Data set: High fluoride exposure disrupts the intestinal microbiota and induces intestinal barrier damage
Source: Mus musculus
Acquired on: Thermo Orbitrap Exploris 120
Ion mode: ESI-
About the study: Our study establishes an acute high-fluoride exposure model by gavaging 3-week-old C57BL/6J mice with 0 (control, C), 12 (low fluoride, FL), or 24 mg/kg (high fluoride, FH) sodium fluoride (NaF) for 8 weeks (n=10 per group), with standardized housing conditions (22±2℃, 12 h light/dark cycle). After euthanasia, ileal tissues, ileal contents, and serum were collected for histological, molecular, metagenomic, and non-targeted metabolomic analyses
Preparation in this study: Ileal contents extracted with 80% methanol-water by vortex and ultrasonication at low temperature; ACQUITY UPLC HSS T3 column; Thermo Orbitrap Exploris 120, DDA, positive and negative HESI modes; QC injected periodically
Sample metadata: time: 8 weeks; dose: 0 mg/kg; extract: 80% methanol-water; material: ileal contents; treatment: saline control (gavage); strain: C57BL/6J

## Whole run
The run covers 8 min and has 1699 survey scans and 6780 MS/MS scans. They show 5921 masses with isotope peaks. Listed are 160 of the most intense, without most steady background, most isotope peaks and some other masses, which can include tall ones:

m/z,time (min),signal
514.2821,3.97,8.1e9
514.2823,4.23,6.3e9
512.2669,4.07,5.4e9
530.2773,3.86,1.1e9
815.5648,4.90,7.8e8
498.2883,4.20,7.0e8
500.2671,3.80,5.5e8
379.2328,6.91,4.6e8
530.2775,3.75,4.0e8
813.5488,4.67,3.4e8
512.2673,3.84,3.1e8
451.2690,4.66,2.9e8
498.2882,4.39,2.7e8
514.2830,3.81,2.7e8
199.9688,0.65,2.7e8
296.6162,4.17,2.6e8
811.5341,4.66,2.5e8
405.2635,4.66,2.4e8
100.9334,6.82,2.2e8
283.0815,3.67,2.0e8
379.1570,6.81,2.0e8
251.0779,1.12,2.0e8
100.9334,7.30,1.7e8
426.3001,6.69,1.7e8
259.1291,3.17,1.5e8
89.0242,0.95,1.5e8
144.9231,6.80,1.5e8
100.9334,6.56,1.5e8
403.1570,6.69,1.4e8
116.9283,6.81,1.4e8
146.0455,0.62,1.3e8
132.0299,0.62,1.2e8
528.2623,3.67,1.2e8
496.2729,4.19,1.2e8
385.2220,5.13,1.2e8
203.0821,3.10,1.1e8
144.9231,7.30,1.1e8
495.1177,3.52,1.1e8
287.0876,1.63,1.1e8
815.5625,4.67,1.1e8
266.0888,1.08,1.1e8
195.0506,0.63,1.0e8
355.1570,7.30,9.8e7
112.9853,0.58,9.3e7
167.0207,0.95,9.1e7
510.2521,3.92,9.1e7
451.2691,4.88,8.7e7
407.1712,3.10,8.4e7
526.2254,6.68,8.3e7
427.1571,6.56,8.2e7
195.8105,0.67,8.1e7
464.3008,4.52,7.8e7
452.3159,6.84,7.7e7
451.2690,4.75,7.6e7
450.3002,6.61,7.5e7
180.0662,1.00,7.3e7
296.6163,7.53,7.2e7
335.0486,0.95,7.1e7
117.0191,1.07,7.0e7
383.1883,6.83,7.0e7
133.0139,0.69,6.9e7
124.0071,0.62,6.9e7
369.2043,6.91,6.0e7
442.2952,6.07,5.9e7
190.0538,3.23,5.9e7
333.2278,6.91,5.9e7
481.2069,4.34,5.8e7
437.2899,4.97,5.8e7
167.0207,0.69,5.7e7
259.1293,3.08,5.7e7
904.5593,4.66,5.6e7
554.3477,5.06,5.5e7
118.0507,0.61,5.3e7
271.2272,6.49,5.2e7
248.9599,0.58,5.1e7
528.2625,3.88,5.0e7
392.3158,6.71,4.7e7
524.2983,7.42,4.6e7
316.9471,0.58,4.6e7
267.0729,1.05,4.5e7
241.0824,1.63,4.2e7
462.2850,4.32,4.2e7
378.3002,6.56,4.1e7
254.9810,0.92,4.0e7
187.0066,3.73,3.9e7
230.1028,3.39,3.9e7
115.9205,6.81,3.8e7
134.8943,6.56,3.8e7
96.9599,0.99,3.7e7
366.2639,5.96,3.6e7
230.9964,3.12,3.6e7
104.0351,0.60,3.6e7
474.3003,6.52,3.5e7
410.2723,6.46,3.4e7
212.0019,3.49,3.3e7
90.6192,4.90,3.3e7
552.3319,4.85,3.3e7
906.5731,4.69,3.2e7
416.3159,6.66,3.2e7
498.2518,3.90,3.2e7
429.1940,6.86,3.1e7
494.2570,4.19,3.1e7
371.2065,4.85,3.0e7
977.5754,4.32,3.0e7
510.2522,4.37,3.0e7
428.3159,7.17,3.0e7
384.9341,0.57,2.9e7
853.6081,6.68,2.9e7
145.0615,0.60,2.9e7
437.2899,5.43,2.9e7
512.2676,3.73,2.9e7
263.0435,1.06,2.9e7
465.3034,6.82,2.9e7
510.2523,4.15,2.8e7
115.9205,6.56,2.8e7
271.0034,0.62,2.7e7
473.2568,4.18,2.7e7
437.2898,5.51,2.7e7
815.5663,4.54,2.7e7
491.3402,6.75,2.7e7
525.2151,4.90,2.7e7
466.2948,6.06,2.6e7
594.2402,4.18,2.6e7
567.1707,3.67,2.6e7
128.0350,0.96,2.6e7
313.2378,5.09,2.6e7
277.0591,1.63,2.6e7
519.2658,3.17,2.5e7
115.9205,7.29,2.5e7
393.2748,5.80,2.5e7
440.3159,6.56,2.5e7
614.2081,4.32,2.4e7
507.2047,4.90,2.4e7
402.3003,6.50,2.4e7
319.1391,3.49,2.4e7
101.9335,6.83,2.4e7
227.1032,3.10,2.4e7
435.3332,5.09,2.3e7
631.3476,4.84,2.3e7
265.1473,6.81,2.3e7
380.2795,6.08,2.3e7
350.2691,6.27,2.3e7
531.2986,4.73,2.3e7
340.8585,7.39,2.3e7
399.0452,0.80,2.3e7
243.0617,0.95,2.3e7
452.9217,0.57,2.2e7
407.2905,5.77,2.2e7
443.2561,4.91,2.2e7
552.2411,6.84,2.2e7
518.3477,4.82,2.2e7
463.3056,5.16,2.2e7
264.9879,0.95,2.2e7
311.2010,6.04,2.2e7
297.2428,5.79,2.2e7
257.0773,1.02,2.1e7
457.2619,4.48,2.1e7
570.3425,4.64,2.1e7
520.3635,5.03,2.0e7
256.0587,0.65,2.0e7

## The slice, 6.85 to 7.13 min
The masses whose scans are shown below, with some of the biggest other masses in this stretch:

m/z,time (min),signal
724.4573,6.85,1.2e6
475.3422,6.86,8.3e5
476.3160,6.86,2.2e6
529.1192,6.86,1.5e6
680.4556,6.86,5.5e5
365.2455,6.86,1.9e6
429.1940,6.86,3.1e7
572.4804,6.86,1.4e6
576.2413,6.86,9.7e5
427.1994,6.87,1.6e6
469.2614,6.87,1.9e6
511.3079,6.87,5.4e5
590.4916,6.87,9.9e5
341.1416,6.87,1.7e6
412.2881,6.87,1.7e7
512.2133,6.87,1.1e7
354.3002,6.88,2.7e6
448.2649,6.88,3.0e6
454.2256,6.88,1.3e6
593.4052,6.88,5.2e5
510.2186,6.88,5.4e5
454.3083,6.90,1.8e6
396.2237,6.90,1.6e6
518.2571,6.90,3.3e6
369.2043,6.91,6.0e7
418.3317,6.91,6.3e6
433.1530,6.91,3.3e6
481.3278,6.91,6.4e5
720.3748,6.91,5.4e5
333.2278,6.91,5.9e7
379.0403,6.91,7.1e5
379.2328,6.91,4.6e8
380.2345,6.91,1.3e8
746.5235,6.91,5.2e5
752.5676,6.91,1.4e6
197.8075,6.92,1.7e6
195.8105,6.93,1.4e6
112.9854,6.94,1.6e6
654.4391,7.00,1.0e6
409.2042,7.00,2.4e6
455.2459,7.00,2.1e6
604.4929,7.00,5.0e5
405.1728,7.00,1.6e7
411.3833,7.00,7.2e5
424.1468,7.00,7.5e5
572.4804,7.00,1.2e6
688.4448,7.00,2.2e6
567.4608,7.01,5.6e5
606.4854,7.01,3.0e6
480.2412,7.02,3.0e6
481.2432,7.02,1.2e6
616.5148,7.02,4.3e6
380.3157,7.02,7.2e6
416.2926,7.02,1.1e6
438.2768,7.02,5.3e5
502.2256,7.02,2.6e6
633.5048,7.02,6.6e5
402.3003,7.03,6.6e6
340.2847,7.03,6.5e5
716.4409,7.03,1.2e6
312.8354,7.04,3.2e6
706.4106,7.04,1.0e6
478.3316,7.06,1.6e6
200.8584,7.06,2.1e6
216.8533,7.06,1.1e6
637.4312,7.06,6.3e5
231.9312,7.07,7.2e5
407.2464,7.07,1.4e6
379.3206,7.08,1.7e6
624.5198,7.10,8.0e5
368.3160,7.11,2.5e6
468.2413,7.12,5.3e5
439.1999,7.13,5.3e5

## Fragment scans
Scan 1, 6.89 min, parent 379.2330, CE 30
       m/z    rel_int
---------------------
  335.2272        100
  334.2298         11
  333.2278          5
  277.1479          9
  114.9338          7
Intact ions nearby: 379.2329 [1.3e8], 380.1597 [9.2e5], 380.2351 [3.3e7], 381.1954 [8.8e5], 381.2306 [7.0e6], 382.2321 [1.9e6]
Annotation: Best ion formula, uncertain: C18H35O8-. Another ion of the same compound would help confirm this. Some main peaks are unassigned, so the spectrum may be mixed.

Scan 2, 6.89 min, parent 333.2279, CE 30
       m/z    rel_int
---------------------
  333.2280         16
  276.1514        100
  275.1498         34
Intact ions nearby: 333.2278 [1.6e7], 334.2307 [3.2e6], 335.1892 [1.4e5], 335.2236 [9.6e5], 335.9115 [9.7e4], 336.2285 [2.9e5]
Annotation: Appears at about the same time as scan 1, and the two masses fit one molecule, C17H34O6, as [M+HCOO]- there and [M-H]- here. That would make the ion C17H33O6-.

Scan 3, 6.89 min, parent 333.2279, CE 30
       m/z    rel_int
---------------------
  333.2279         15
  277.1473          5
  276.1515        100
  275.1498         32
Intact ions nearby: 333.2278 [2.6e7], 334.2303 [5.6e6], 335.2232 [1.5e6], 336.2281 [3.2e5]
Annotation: Comes out with scan 1, and together they fit one molecule, C17H34O6, as [M+HCOO]- there and [M-H]- here. That would make the ion C17H33O6-.

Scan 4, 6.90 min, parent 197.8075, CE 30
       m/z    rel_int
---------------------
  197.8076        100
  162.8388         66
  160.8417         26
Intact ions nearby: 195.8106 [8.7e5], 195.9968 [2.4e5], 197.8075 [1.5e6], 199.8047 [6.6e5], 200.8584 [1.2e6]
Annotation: Likely inorganic or metal-containing ion.

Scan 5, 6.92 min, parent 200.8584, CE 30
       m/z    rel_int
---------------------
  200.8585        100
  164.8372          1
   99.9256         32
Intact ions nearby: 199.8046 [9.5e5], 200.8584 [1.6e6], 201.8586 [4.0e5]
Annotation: Likely inorganic or metal-containing ion.

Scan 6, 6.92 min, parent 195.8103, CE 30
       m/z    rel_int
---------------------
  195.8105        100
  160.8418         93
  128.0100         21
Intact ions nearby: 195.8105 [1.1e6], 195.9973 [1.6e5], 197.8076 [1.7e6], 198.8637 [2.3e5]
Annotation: Likely inorganic or metal-containing ion. A better scan would help confirm this.

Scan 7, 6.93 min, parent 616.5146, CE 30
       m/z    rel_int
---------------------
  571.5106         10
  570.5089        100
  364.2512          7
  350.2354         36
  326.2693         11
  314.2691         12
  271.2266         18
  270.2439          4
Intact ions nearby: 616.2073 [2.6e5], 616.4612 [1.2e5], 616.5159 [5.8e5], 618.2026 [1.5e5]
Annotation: The ion is C35H70NO7-. Likely class: Sphingolipids.
Peak formulas, by exact mass:
570.5089 C34H68NO5- loss of CH2O2
326.2693 C19H36NO3-
314.2691 C18H36NO3-
271.2266 C16H31O3-
270.2439 C16H32NO2-

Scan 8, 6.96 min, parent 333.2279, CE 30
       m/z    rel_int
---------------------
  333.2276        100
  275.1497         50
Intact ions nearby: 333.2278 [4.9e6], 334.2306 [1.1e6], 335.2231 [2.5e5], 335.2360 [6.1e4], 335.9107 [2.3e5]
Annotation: Elutes with scan 1, and the two masses fit one molecule, C17H34O6, as [M+HCOO]- there and [M-H]- here. The ion is then C17H33O6-.
Peak formulas, by exact mass:
333.2276 C17H33O6- (precursor)
275.1497 C13H23O6- loss of C4H10

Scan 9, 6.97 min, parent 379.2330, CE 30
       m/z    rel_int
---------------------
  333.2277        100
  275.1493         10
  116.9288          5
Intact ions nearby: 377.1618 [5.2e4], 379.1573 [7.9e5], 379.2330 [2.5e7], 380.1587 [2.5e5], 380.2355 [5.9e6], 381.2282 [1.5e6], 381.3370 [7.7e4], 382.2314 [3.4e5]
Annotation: Best ion formula, uncertain: C18H35O8-. Another ion of the same compound would help confirm this.
Peak formulas, by exact mass:
333.2277 C17H33O6- loss of CH2O2
275.1493 C13H23O6-

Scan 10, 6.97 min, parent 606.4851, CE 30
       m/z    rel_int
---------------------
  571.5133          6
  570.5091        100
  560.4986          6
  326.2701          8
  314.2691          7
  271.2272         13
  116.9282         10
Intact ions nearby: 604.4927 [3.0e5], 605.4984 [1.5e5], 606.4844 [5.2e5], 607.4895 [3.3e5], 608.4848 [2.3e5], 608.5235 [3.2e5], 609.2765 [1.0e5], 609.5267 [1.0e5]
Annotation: Appears at about the same time as scan 7, and the two masses fit one molecule, C34H69NO5, as [M+HCOO]- there and [M+Cl]- here. So this ion is probably C34H69ClNO5-.
Peak formulas, by exact mass:
570.5091 C34H68NO5- loss of HCl
326.2701 C19H36NO3-
314.2691 C18H36NO3-
271.2272 C16H31O3-

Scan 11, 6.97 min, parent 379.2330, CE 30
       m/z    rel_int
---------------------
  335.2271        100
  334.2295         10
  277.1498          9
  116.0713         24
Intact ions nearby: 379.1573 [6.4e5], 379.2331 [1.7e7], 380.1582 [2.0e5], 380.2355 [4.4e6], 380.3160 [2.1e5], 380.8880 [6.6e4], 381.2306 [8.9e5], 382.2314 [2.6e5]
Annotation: Best ion formula, uncertain: C18H35O8-. Another ion of the same compound would help confirm this. Some main peaks are unassigned, so the spectrum may be mixed.

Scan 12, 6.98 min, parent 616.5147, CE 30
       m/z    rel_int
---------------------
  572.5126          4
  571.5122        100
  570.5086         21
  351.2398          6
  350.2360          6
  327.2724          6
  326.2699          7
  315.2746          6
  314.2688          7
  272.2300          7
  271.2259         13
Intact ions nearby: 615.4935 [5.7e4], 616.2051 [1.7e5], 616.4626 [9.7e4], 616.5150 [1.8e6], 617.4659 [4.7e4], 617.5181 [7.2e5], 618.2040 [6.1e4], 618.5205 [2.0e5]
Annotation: Appears at about the same time as scan 10, and the two masses fit one molecule, C34H69NO5, as [M+Cl]- there and [M+HCOO]- here. The ion is then C35H70NO7-.

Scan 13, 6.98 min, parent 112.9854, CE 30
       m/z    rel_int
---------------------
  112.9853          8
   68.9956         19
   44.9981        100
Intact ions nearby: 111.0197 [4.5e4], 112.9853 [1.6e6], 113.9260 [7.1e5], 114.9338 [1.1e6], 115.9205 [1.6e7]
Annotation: Best ion formula, uncertain: C2F3O2-. Some main peaks are unassigned, so the spectrum may be mixed.

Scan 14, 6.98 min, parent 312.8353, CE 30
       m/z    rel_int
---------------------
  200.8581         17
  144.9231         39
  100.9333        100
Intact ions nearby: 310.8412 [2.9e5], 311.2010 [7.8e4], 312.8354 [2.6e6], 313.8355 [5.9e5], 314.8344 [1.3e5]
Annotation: Likely inorganic or metal-containing ion.

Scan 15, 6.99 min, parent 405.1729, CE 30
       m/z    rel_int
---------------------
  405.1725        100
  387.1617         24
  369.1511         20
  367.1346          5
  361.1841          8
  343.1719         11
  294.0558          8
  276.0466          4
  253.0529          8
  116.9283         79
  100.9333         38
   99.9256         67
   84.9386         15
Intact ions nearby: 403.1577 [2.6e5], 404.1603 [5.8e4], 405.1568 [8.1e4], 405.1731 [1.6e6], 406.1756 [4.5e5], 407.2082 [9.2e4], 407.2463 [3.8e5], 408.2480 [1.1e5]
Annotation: Precursor loses H2O to 387.1617, 2 H2O to 369.1511. No formula scored well. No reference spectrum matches.

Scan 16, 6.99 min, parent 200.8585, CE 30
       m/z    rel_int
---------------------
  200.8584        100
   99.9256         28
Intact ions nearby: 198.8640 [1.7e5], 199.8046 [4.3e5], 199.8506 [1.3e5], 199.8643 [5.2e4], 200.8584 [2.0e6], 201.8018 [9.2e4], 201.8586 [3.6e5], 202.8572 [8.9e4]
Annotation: Likely inorganic or metal-containing ion.

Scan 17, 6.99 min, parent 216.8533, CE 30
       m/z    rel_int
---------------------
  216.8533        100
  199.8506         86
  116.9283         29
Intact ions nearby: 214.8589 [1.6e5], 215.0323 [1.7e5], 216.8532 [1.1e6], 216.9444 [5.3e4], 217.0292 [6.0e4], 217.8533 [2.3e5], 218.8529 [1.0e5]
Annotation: Likely inorganic or metal-containing ion.

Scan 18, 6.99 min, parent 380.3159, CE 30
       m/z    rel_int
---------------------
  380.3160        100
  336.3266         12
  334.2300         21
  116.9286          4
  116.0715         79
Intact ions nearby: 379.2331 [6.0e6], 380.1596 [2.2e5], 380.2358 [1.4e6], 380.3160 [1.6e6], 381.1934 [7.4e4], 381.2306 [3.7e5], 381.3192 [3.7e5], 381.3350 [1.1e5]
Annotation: The ion is C23H42NO3-. Likely class: Carboxylic acids and derivatives.
Peak formulas, by exact mass:
380.3160 C23H42NO3- (precursor)
336.3266 C22H42NO- loss of CO2
116.0715 C5H10NO2-

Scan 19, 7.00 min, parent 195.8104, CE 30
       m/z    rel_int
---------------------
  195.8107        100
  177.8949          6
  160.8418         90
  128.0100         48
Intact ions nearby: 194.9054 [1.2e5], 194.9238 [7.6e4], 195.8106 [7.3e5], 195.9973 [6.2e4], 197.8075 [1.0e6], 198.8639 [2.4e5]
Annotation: Likely inorganic or metal-containing ion. A better scan would help confirm this.

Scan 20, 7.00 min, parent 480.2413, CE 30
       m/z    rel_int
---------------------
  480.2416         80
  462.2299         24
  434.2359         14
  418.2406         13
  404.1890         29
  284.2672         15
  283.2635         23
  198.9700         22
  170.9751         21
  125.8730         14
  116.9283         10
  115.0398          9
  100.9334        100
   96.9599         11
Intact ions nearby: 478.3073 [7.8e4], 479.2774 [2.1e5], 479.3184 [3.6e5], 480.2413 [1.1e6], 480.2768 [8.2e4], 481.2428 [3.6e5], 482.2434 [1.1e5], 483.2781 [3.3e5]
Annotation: Precursor loses H2O to 462.2299, CH2O2 to 434.2359. No formula scored well. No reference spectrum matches.

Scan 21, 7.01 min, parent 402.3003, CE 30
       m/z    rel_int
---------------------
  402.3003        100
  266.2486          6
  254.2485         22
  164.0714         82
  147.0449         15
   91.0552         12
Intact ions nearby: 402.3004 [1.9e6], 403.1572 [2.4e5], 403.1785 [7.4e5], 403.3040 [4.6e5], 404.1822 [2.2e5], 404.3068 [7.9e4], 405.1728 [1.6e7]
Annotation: [M-H]- of C25H41NO3: Phe-C16:0, CCCCCCCCCCCCCCCC(=O)NC(Cc1ccccc1)C(=O)O, or an isomer much like it. Likely class: Carboxylic acids and derivatives.
Peak formulas, by exact mass:
402.3003 C25H40NO3- (precursor)
266.2486 C17H32NO-
254.2485 C16H32NO-
164.0714 C9H10NO2-
147.0449 C9H7O2-
91.0552 C7H7-

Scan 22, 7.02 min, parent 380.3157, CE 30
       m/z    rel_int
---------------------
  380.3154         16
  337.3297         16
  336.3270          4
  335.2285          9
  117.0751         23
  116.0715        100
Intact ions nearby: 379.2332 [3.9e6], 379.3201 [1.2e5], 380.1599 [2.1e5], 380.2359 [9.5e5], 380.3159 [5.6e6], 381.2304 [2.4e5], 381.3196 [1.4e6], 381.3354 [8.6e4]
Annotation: Best ion formula, uncertain: C23H42NO3-. Likely class: Carboxylic acids and derivatives.
Peak formulas, by exact mass:
380.3154 C23H42NO3- (precursor)
336.3270 C22H42NO- loss of CO2
116.0715 C5H10NO2-

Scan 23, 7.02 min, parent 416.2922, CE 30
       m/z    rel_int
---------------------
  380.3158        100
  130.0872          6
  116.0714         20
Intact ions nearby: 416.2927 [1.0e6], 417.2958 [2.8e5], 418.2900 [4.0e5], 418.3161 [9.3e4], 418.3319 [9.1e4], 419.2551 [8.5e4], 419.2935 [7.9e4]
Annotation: Likely the lipid FA 18:1 amide of valine (C23H43NO3, [M+Cl]-).
Peak formulas, by exact mass:
380.3158 C23H42NO3- loss of HCl
130.0872 C6H12NO2-
116.0714 C5H10NO2-

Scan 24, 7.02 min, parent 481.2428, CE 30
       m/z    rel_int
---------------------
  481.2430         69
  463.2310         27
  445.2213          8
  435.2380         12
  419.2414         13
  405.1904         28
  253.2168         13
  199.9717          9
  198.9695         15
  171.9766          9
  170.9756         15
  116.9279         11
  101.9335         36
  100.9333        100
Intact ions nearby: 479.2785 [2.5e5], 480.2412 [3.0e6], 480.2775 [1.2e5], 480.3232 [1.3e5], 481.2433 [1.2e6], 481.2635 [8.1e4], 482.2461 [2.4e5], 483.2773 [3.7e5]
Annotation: Precursor loses CH2O2 to 435.2380. No formula scored well. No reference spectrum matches.

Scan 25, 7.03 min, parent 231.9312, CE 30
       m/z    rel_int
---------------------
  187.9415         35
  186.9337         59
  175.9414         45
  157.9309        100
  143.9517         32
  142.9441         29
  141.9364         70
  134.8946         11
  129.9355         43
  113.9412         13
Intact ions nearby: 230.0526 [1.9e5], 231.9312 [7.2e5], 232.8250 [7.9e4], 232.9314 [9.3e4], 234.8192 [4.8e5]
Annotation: Likely inorganic or metal-containing ion.

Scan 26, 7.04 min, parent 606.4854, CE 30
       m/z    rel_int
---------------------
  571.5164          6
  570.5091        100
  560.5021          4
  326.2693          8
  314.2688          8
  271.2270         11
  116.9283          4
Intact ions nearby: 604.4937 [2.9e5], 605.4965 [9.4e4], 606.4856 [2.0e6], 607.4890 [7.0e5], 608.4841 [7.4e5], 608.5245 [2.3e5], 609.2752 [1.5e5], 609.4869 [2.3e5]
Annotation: Elutes with scan 7, and the two masses fit one molecule, C34H69NO5, as [M+HCOO]- there and [M+Cl]- here. The ion is then C34H69ClNO5-.
Peak formulas, by exact mass:
570.5091 C34H68NO5- loss of HCl
326.2693 C19H36NO3-
314.2688 C18H36NO3-
271.2270 C16H31O3-

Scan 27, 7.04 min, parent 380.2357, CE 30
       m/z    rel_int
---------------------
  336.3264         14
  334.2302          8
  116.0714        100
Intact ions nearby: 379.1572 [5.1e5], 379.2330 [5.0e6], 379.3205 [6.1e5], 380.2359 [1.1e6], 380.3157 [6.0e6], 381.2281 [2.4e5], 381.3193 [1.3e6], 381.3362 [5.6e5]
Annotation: Formula candidates: C22H35ClNO2-, score 0.31. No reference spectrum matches. The spectrum may be mixed.

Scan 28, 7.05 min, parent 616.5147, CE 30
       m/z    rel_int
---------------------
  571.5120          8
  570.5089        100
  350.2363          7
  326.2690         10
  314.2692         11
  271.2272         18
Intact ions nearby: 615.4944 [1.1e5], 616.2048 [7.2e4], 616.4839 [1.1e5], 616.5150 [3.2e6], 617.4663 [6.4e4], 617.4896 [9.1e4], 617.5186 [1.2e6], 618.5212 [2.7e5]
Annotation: Elutes with scan 10, and together they fit one molecule, C34H69NO5, as [M+Cl]- there and [M+HCOO]- here. That would make the ion C35H70NO7-.
Peak formulas, by exact mass:
570.5089 C34H68NO5- loss of CH2O2
326.2690 C19H36NO3-
314.2692 C18H36NO3-
271.2272 C16H31O3-

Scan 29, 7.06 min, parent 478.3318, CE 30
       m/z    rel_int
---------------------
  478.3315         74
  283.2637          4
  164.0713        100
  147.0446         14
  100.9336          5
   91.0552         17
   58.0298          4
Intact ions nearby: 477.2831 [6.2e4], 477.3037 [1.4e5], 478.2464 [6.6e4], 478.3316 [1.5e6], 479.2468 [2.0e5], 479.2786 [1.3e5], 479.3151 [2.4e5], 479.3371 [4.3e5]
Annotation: The ion is C31H44NO3-. Likely class: Carboxylic acids and derivatives.
Peak formulas, by exact mass:
478.3315 C31H44NO3- (precursor)
283.2637 C18H35O2-
164.0713 C9H10NO2-
147.0446 C9H7O2-
91.0552 C7H7-
58.0298 C2H4NO-

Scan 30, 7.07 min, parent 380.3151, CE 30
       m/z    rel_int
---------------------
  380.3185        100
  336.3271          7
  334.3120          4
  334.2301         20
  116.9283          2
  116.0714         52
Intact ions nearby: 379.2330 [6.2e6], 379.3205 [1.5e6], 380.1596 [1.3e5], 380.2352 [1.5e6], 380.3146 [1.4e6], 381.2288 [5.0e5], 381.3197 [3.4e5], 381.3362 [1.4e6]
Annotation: Elutes with scan 23, and together they fit one molecule, C23H43NO3, as [M+Cl]- there and [M-H]- here. The ion is then C23H42NO3-.
Peak formulas, by exact mass:
380.3185 C23H42NO3- (precursor)
336.3271 C22H42NO- loss of CO2
116.0714 C5H10NO2-

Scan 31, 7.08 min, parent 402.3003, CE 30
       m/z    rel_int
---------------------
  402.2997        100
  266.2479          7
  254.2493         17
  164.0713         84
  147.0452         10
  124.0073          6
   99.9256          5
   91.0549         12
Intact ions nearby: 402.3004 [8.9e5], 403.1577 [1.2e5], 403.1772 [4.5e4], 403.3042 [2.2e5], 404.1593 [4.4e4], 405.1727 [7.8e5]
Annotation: [M-H]- of C25H41NO3: Phe-C16:0, CCCCCCCCCCCCCCCC(=O)NC(Cc1ccccc1)C(=O)O, or an isomer much like it. Likely class: Carboxylic acids and derivatives.
Peak formulas, by exact mass:
402.2997 C25H40NO3- (precursor)
266.2479 C17H32NO-
254.2493 C16H32NO-
164.0713 C9H10NO2-
147.0452 C9H7O2-
91.0549 C7H7-

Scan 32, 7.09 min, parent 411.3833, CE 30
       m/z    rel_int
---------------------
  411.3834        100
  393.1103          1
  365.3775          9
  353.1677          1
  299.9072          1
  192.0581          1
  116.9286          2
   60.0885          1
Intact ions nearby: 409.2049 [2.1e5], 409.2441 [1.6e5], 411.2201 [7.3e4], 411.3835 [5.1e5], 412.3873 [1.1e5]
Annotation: The ion is C26H51O3-. Likely class: Fatty Acyls.
Peak formulas, by exact mass:
411.3834 C26H51O3- (precursor)
365.3775 C25H49O- loss of CH2O2

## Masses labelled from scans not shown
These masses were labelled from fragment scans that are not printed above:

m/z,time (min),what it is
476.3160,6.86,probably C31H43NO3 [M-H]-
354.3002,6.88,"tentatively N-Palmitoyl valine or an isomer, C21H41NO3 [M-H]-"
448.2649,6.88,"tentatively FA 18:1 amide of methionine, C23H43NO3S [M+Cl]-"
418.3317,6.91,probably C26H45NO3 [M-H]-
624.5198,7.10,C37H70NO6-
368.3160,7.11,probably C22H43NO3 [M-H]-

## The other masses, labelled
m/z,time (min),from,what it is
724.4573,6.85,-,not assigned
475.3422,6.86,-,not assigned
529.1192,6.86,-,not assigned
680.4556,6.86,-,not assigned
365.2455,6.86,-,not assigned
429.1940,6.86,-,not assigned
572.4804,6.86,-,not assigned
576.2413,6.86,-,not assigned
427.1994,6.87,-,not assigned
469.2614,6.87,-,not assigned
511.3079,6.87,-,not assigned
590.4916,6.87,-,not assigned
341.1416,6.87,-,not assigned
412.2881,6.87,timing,probably [M-H]- of the molecule that gives 448.2649 (tentatively FA 18:1 amide of methionine)
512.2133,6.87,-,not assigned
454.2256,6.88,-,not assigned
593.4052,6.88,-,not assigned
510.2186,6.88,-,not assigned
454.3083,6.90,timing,probably [M+Cl]- of the molecule that gives 418.3317 (C26H45NO3)
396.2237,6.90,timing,probably [M+NO3]- of the molecule that gives 379.2328 (tentatively C17H34O6)
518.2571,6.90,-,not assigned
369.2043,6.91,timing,probably [M+Cl]- of the molecule that gives 379.2328 (tentatively C17H34O6)
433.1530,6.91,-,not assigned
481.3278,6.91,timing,probably [M+NO3]- of the molecule that gives 418.3317 (C26H45NO3)
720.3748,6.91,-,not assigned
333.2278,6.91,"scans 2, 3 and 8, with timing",probably [M-H]- of the molecule that gives 379.2328 (tentatively C17H34O6)
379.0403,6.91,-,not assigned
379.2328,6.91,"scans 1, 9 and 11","tentatively C18H35O8- (the spectrum may be mixed), which with 333.2278, 369.2043 and 396.2237 fits [M+HCOO]- of C17H34O6"
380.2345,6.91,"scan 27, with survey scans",probably an isotope peak of 379.2328
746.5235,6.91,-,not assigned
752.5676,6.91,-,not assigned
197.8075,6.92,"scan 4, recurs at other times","probably an inorganic or metal-containing ion (perhaps background, or a peak's tail)"
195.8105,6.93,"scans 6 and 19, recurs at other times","probably an inorganic or metal-containing ion (perhaps background, or a peak's tail)"
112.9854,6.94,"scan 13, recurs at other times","tentatively C2F3O2- (the spectrum may be mixed) (perhaps background, or a peak's tail)"
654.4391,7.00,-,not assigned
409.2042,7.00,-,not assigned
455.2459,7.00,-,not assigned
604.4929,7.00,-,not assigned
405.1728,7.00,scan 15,not assigned
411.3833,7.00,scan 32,C26H51O3-
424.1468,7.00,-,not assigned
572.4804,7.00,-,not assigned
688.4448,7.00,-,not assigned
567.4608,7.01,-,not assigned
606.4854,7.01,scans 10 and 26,probably C34H69NO5 [M+Cl]-
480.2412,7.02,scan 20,not assigned
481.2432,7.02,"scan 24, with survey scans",probably an isotope peak of 480.2412
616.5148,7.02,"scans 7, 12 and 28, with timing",probably [M+HCOO]- of the molecule that gives 606.4854 (C34H69NO5)
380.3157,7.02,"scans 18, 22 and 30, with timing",probably [M-H]- of the molecule that gives 416.2926 (likely FA 18:1 amide of valine)
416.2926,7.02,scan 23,"likely FA 18:1 amide of valine, C23H43NO3 [M+Cl]-"
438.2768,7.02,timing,probably [M+Cl]- of the molecule that gives 402.3003 (Phe-C16:0 or an isomer)
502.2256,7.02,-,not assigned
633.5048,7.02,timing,probably [M+NO3]- of the molecule that gives 606.4854 (C34H69NO5)
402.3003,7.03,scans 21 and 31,"Phe-C16:0 or an isomer, C25H41NO3 [M-H]-"
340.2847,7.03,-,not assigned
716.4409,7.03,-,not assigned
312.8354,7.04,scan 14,probably an inorganic or metal-containing ion
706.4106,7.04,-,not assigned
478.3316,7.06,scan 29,C31H44NO3-
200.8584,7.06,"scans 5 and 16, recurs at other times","probably an inorganic or metal-containing ion (perhaps background, or a peak's tail)"
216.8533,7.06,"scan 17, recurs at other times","probably an inorganic or metal-containing ion (perhaps background, or a peak's tail)"
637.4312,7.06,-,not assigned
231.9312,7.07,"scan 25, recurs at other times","probably an inorganic or metal-containing ion (perhaps background, or a peak's tail)"
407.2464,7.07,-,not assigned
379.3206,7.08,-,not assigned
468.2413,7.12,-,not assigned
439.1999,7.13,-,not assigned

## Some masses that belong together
- At 6.88 min, 2 masses probably come from one molecule, tentatively FA 18:1 amide of methionine (C23H43NO3S): 448.2649 [M+Cl]- and 412.2881 [M-H]-.
- At 6.91 min, 3 masses probably come from one molecule, C26H45NO3: 418.3317 [M-H]-, 454.3083 [M+Cl]- and 481.3278 [M+NO3]-.
- At 6.91 min, 4 masses probably come from one molecule, C17H34O6: 379.2328 [M+HCOO]-, 333.2278 [M-H]-, 369.2043 [M+Cl]- and 396.2237 [M+NO3]-.
- At 7.01 min, 3 masses probably come from one molecule, C34H69NO5: 606.4854 [M+Cl]-, 616.5148 [M+HCOO]- and 633.5048 [M+NO3]-.
- At 7.02 min, 2 masses probably come from one molecule, likely FA 18:1 amide of valine (C23H43NO3): 416.2926 [M+Cl]- and 380.3157 [M-H]-.
- At 7.03 min, 2 masses probably come from one molecule, Phe-C16:0 or an isomer (C25H41NO3): 402.3003 [M-H]- and 438.2768 [M+Cl]-.